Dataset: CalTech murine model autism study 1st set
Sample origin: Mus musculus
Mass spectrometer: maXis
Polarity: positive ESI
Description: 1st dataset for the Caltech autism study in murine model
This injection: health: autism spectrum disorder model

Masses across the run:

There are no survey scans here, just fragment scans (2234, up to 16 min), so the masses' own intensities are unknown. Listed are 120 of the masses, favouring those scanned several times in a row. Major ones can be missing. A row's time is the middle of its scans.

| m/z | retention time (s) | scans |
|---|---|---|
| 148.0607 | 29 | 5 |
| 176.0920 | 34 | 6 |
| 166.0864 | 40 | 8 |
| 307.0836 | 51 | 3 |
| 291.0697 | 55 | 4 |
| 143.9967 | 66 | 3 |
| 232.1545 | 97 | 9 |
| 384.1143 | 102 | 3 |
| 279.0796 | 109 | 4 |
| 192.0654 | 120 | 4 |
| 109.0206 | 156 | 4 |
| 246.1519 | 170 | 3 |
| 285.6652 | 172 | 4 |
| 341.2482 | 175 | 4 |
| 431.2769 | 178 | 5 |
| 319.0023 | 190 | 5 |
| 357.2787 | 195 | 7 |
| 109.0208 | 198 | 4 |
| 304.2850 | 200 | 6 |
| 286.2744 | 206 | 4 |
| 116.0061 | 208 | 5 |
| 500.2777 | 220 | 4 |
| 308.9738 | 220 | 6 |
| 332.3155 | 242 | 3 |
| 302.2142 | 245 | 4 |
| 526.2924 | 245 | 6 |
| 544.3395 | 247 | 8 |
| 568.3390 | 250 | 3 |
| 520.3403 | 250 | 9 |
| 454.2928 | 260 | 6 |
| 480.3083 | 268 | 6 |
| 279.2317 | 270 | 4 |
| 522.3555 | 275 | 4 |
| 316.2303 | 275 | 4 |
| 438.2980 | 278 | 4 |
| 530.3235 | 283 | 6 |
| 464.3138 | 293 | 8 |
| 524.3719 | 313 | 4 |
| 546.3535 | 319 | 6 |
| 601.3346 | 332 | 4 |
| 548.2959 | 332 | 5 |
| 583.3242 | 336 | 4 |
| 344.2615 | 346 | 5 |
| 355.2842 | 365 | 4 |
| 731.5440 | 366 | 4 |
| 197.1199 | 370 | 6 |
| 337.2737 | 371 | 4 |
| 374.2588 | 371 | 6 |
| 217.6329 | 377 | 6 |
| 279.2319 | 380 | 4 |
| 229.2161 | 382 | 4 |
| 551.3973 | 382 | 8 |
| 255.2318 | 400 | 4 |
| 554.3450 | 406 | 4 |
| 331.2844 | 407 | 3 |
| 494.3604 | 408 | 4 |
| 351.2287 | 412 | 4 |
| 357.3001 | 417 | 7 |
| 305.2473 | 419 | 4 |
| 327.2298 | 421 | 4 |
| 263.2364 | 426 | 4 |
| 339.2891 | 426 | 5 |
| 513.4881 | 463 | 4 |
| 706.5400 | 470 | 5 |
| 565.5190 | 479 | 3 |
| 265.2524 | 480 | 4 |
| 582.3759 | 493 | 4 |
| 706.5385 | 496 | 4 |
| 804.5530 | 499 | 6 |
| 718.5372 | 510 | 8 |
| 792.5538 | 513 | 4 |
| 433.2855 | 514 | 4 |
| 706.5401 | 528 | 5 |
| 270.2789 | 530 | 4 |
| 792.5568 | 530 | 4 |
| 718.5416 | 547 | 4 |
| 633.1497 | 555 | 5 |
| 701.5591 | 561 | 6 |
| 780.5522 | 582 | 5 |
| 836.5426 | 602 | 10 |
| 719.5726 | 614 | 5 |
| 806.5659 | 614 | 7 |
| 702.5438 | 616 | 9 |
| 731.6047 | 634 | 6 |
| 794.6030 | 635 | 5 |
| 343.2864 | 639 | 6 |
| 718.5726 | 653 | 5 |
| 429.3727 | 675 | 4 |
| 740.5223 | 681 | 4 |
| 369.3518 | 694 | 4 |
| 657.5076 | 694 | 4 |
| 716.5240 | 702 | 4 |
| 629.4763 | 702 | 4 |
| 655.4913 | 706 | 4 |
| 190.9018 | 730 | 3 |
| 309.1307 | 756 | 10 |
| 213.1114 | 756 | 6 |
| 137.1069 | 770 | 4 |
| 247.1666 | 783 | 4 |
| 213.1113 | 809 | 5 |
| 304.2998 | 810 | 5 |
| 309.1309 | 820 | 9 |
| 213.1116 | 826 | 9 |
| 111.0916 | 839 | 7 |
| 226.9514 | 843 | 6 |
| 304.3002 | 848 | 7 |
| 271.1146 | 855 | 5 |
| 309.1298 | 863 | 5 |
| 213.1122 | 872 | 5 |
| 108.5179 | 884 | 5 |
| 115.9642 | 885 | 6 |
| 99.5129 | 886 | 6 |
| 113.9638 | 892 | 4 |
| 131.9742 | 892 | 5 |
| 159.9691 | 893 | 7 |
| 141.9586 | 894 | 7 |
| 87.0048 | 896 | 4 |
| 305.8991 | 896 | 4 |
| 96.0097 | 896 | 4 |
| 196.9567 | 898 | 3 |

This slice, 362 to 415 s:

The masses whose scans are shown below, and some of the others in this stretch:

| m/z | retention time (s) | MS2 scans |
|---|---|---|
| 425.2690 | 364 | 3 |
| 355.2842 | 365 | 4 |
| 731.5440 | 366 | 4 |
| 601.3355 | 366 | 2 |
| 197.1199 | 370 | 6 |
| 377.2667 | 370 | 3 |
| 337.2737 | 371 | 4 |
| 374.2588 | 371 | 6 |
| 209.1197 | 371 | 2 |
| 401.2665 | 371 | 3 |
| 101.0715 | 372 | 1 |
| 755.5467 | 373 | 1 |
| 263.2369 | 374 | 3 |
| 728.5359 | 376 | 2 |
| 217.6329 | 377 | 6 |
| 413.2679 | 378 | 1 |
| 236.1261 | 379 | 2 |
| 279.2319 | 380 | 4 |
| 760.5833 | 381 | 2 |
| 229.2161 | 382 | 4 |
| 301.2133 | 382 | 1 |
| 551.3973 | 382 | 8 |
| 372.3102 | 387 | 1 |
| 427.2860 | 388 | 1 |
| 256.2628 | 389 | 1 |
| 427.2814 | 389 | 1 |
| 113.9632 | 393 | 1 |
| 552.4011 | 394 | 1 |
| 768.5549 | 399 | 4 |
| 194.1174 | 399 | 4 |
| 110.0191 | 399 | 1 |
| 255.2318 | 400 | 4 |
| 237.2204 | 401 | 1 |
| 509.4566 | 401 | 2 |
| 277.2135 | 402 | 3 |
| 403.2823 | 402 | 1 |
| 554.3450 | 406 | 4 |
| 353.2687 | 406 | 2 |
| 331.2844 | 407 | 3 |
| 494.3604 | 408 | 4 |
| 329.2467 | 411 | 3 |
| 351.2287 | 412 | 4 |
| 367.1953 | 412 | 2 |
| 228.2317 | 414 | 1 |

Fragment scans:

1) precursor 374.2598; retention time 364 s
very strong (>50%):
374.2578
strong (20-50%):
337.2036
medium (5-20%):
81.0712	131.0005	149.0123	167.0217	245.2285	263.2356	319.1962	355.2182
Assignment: No annotation.

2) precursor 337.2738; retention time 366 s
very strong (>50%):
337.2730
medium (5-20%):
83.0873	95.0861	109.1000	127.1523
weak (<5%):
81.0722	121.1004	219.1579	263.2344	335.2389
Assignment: Tentatively the lipid MG 18:2 (C21H38O4, [M+H-H2O]+).

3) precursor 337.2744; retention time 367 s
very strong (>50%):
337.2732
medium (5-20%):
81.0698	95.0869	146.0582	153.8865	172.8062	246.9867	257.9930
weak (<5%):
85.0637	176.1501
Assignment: Best ion formula, uncertain: C21H37O3+.

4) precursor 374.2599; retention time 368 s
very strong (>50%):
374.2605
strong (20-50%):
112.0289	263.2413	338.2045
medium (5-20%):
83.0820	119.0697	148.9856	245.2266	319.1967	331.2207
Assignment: Low-mass fragments fit 119.0697 C5H11O3+.

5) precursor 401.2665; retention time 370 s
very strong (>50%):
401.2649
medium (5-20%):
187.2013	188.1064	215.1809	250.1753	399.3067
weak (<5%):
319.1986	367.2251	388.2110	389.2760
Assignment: Composition C23H38NaO4+; not identified further. Another ion of the same compound would help confirm this.

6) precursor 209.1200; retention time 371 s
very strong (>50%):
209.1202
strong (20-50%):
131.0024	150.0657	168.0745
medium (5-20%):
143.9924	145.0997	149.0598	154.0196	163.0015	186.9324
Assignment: Unassigned.

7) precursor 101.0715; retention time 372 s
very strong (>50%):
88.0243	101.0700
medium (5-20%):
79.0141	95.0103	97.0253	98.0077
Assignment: Likely formula C4H8N2O ([M+H]+, ion C4H9N2O+).

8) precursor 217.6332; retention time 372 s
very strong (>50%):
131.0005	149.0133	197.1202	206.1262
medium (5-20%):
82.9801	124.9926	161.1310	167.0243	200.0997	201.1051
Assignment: Unassigned.

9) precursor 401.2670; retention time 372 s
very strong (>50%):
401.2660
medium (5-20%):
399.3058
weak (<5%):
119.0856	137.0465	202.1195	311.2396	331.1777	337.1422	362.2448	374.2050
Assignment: Best ion formula, uncertain: C23H38NaO4+. Another ion of the same compound would help confirm this.

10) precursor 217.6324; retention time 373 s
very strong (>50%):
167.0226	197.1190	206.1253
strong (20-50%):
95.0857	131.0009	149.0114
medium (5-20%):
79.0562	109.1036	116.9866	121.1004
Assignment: No annotation.

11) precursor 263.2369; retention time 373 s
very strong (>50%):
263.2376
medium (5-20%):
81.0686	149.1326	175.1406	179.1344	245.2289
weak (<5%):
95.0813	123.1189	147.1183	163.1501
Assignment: Composition C18H31O+; not identified further. Possibly formed in the source.

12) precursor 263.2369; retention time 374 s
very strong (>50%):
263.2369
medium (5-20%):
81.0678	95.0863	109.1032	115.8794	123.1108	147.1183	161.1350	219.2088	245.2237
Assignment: Composition C18H31O+; not identified further. Possibly formed in the source.

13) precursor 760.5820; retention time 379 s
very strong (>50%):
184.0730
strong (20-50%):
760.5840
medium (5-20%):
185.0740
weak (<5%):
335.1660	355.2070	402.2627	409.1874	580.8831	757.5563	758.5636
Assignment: Lipid: PC 34:1 (C42H82NO8P, [M+H]+). Only the total of carbons and double bonds is known.
Peaks: 184.0730: C5H15NO4P+ | 760.5840: precursor

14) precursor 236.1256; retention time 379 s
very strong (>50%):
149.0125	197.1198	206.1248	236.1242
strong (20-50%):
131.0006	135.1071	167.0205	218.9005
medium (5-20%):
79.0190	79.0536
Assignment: Low-mass fragments fit 79.0536 C6H7+.

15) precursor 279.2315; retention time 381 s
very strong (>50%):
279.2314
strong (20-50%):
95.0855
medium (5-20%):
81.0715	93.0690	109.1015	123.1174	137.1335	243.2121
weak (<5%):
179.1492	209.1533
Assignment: Composition C18H31O2+; not identified further. Estimated probability 1.00.
Peaks: 95.0855: C7H11+ | 109.1015: C8H13+ | 123.1174: C9H15+ | 137.1335: C10H17+ | 209.1533: C13H21O2+ (C5H10 lost) | 243.2121: C18H27+ (2 H2O lost) | 279.2314: precursor

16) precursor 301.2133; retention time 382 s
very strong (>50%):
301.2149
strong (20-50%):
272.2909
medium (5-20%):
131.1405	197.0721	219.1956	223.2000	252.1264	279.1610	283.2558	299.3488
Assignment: Composition C18H30NaO2+; not identified further. Another ion of the same compound would help confirm this.

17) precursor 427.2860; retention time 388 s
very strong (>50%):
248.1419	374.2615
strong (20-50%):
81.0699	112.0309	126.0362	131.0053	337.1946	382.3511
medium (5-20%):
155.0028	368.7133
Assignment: Low-mass fragments fit 81.0699 C6H9+.

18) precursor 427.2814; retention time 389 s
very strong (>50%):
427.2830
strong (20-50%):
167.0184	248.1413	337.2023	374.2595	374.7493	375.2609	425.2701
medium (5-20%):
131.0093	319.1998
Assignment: Best ion formula, uncertain: C25H40NaO4+. Another ion of the same compound would help confirm this.

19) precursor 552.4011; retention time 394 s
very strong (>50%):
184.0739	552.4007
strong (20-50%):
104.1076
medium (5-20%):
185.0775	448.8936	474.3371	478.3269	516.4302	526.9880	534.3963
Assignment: LPC 20:0, C28H58NO7P, [M+H]+; lysophosphatidylcholine by its class-specific fragments. Branching and the place of the chain on the backbone are not determined.
Peaks: 104.1076: C5H14NO+ | 184.0739: C5H15NO4P+ | 474.3371: C25H49NO5P+ | 552.4007: precursor

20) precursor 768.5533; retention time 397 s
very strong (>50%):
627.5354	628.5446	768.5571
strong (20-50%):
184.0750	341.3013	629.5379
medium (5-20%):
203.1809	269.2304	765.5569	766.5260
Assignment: Composition C43H79NO8P+; not identified further. Estimated probability 1.00.
Peaks: 184.0750: C12H10NO+ | 203.1809: C15H23+ | 627.5354: C41H71O4+ | 628.5446: C37H75NO4P+ | 768.5571: precursor

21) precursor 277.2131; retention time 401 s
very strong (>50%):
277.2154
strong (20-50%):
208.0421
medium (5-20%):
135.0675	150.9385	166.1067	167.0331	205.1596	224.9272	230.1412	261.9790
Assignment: Composition C16H30NaO2+; not identified further. Another ion of the same compound would help confirm this.

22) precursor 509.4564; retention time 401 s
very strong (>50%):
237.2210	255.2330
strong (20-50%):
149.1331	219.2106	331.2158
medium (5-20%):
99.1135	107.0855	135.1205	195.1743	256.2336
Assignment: Composition C32H61O4+; not identified further. Estimated probability 0.98.
Peaks: 107.0855: C8H11+ | 149.1331: C11H17+ | 195.1743: C13H23O+ | 219.2106: C16H27+ | 237.2210: C16H29O+ | 255.2330: C16H31O2+

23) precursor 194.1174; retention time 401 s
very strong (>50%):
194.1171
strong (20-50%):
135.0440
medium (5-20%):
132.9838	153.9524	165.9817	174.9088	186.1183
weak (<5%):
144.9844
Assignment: Best ion formula, uncertain: C11H16NO2+.

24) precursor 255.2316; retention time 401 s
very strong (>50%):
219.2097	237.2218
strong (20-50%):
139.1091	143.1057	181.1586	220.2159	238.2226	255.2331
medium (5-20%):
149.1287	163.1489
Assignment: Composition C16H31O2+; not identified further. Estimated probability 1.00.
Peaks: 181.1586: C12H21O+ (C4H10O lost) | 219.2097: C16H27+ (2 H2O lost) | 237.2218: C16H29O+ (H2O lost) | 255.2331: precursor

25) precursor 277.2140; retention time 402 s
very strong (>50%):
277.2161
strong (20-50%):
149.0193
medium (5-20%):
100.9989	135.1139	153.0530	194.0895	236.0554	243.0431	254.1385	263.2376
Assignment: Composition C16H30NaO2+; not identified further. Another ion of the same compound would help confirm this.

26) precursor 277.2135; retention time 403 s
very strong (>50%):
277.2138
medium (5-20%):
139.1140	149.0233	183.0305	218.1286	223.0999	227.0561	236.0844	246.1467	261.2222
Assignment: Composition C16H30NaO2+; not identified further. Another ion of the same compound would help confirm this.

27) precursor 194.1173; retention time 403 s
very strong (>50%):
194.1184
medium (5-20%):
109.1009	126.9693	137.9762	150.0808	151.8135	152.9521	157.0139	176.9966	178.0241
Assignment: Best ion formula, uncertain: C11H16NO2+.

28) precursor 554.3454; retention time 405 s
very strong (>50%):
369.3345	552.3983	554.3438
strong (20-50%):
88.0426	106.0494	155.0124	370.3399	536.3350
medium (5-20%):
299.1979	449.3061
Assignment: Composition C26H53NO9P+; not identified further.

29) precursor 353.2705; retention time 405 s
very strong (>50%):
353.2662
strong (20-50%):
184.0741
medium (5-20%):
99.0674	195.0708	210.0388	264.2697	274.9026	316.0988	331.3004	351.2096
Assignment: Unknown.

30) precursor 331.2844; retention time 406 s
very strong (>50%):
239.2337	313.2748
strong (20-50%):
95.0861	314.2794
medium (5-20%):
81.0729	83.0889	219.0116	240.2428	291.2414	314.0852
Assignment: Likely formula C19H38O4 ([M+H]+, ion C19H39O4+).

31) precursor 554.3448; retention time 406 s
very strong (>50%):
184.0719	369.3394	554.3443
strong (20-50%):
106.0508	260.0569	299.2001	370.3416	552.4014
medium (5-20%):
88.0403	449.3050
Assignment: Best ion formula, uncertain: C26H53NO9P+.

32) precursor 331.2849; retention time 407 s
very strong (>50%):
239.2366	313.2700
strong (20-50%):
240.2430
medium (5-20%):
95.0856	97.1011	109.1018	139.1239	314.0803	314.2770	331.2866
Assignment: Likely formula C19H38O4 ([M+H]+, ion C19H39O4+).

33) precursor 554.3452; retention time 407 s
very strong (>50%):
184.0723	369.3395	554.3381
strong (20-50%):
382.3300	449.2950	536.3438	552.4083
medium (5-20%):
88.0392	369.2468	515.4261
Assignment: Low-mass fragments fit 88.0392 C3H6NO2+.

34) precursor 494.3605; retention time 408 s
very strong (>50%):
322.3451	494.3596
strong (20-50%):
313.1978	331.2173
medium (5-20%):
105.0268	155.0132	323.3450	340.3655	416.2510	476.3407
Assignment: Unassigned.

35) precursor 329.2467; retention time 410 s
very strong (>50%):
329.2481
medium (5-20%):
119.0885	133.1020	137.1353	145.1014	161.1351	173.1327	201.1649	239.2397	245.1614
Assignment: Composition C22H33O2+; not identified further.

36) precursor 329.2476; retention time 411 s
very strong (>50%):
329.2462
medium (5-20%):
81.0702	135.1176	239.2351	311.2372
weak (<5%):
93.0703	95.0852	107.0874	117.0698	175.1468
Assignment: Composition C22H33O2+; not identified further.

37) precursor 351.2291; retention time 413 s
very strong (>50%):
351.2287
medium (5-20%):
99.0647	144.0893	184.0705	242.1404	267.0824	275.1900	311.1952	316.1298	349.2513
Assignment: No confident match or formula.

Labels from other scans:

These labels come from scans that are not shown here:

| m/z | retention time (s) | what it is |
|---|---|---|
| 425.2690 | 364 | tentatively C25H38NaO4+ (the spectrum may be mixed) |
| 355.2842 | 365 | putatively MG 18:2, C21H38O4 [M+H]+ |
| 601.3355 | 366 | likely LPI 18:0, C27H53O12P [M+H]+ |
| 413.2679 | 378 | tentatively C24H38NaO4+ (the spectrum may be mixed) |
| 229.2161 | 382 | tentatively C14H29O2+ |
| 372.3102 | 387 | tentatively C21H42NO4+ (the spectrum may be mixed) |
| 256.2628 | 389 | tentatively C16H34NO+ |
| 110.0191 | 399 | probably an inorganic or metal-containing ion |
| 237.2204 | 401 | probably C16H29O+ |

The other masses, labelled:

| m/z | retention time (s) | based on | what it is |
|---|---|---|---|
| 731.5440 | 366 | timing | probably [2M+Na]+ of the molecule that gives 355.2842 (putatively MG 18:2) |
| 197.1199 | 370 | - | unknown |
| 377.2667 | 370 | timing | probably [M+Na]+ of the molecule that gives 355.2842 (putatively MG 18:2) |
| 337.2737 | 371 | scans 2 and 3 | tentatively MG 18:2, C21H38O4 [M+H-H2O]+ |
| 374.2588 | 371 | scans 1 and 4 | unknown |
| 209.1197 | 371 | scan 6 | unknown |
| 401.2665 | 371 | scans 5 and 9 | probably C23H38NaO4+ |
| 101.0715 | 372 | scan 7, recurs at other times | probably C4H8N2O [M+H]+ (perhaps background, or a peak's tail) |
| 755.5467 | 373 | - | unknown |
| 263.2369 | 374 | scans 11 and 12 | probably C18H31O+ |
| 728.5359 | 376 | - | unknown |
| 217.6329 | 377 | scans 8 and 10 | unknown |
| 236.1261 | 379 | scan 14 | unknown |
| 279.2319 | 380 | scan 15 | C18H31O2+ |
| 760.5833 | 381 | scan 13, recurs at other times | PC 34:1, C42H82NO8P [M+H]+ (perhaps background, or a peak's tail) |
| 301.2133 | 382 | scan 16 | probably C18H30NaO2+ |
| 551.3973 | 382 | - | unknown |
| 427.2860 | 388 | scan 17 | unknown |
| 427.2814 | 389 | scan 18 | tentatively C25H40NaO4+ |
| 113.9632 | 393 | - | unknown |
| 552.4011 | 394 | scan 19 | LPC 20:0, C28H58NO7P [M+H]+ |
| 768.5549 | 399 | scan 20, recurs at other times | C43H79NO8P+ (perhaps background, or a peak's tail) |
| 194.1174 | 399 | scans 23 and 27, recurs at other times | tentatively C11H16NO2+ (perhaps background, or a peak's tail) |
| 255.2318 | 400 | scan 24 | C16H31O2+ |
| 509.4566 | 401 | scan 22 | C32H61O4+ |
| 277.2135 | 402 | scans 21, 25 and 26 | probably C16H30NaO2+ |
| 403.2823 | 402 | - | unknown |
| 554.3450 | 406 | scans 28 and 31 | probably C26H53NO9P+ |
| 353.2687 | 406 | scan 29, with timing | probably [M+Na]+ of the molecule that gives 331.2844 (C19H38O4) |
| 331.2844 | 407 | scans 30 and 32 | probably C19H38O4 [M+H]+ |
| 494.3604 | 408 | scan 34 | unknown |
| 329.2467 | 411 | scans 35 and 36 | probably C22H33O2+ |
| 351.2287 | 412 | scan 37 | unknown |
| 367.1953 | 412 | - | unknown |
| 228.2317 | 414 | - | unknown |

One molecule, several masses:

- At 365 s, 3 masses probably come from one molecule, putatively MG 18:2 (C21H38O4): 355.2842 [M+H]+, 377.2667 [M+Na]+ and 731.5440 [2M+Na]+.
- At 407 s, 2 masses probably come from one molecule, C19H38O4: 331.2844 [M+H]+ and 353.2687 [M+Na]+.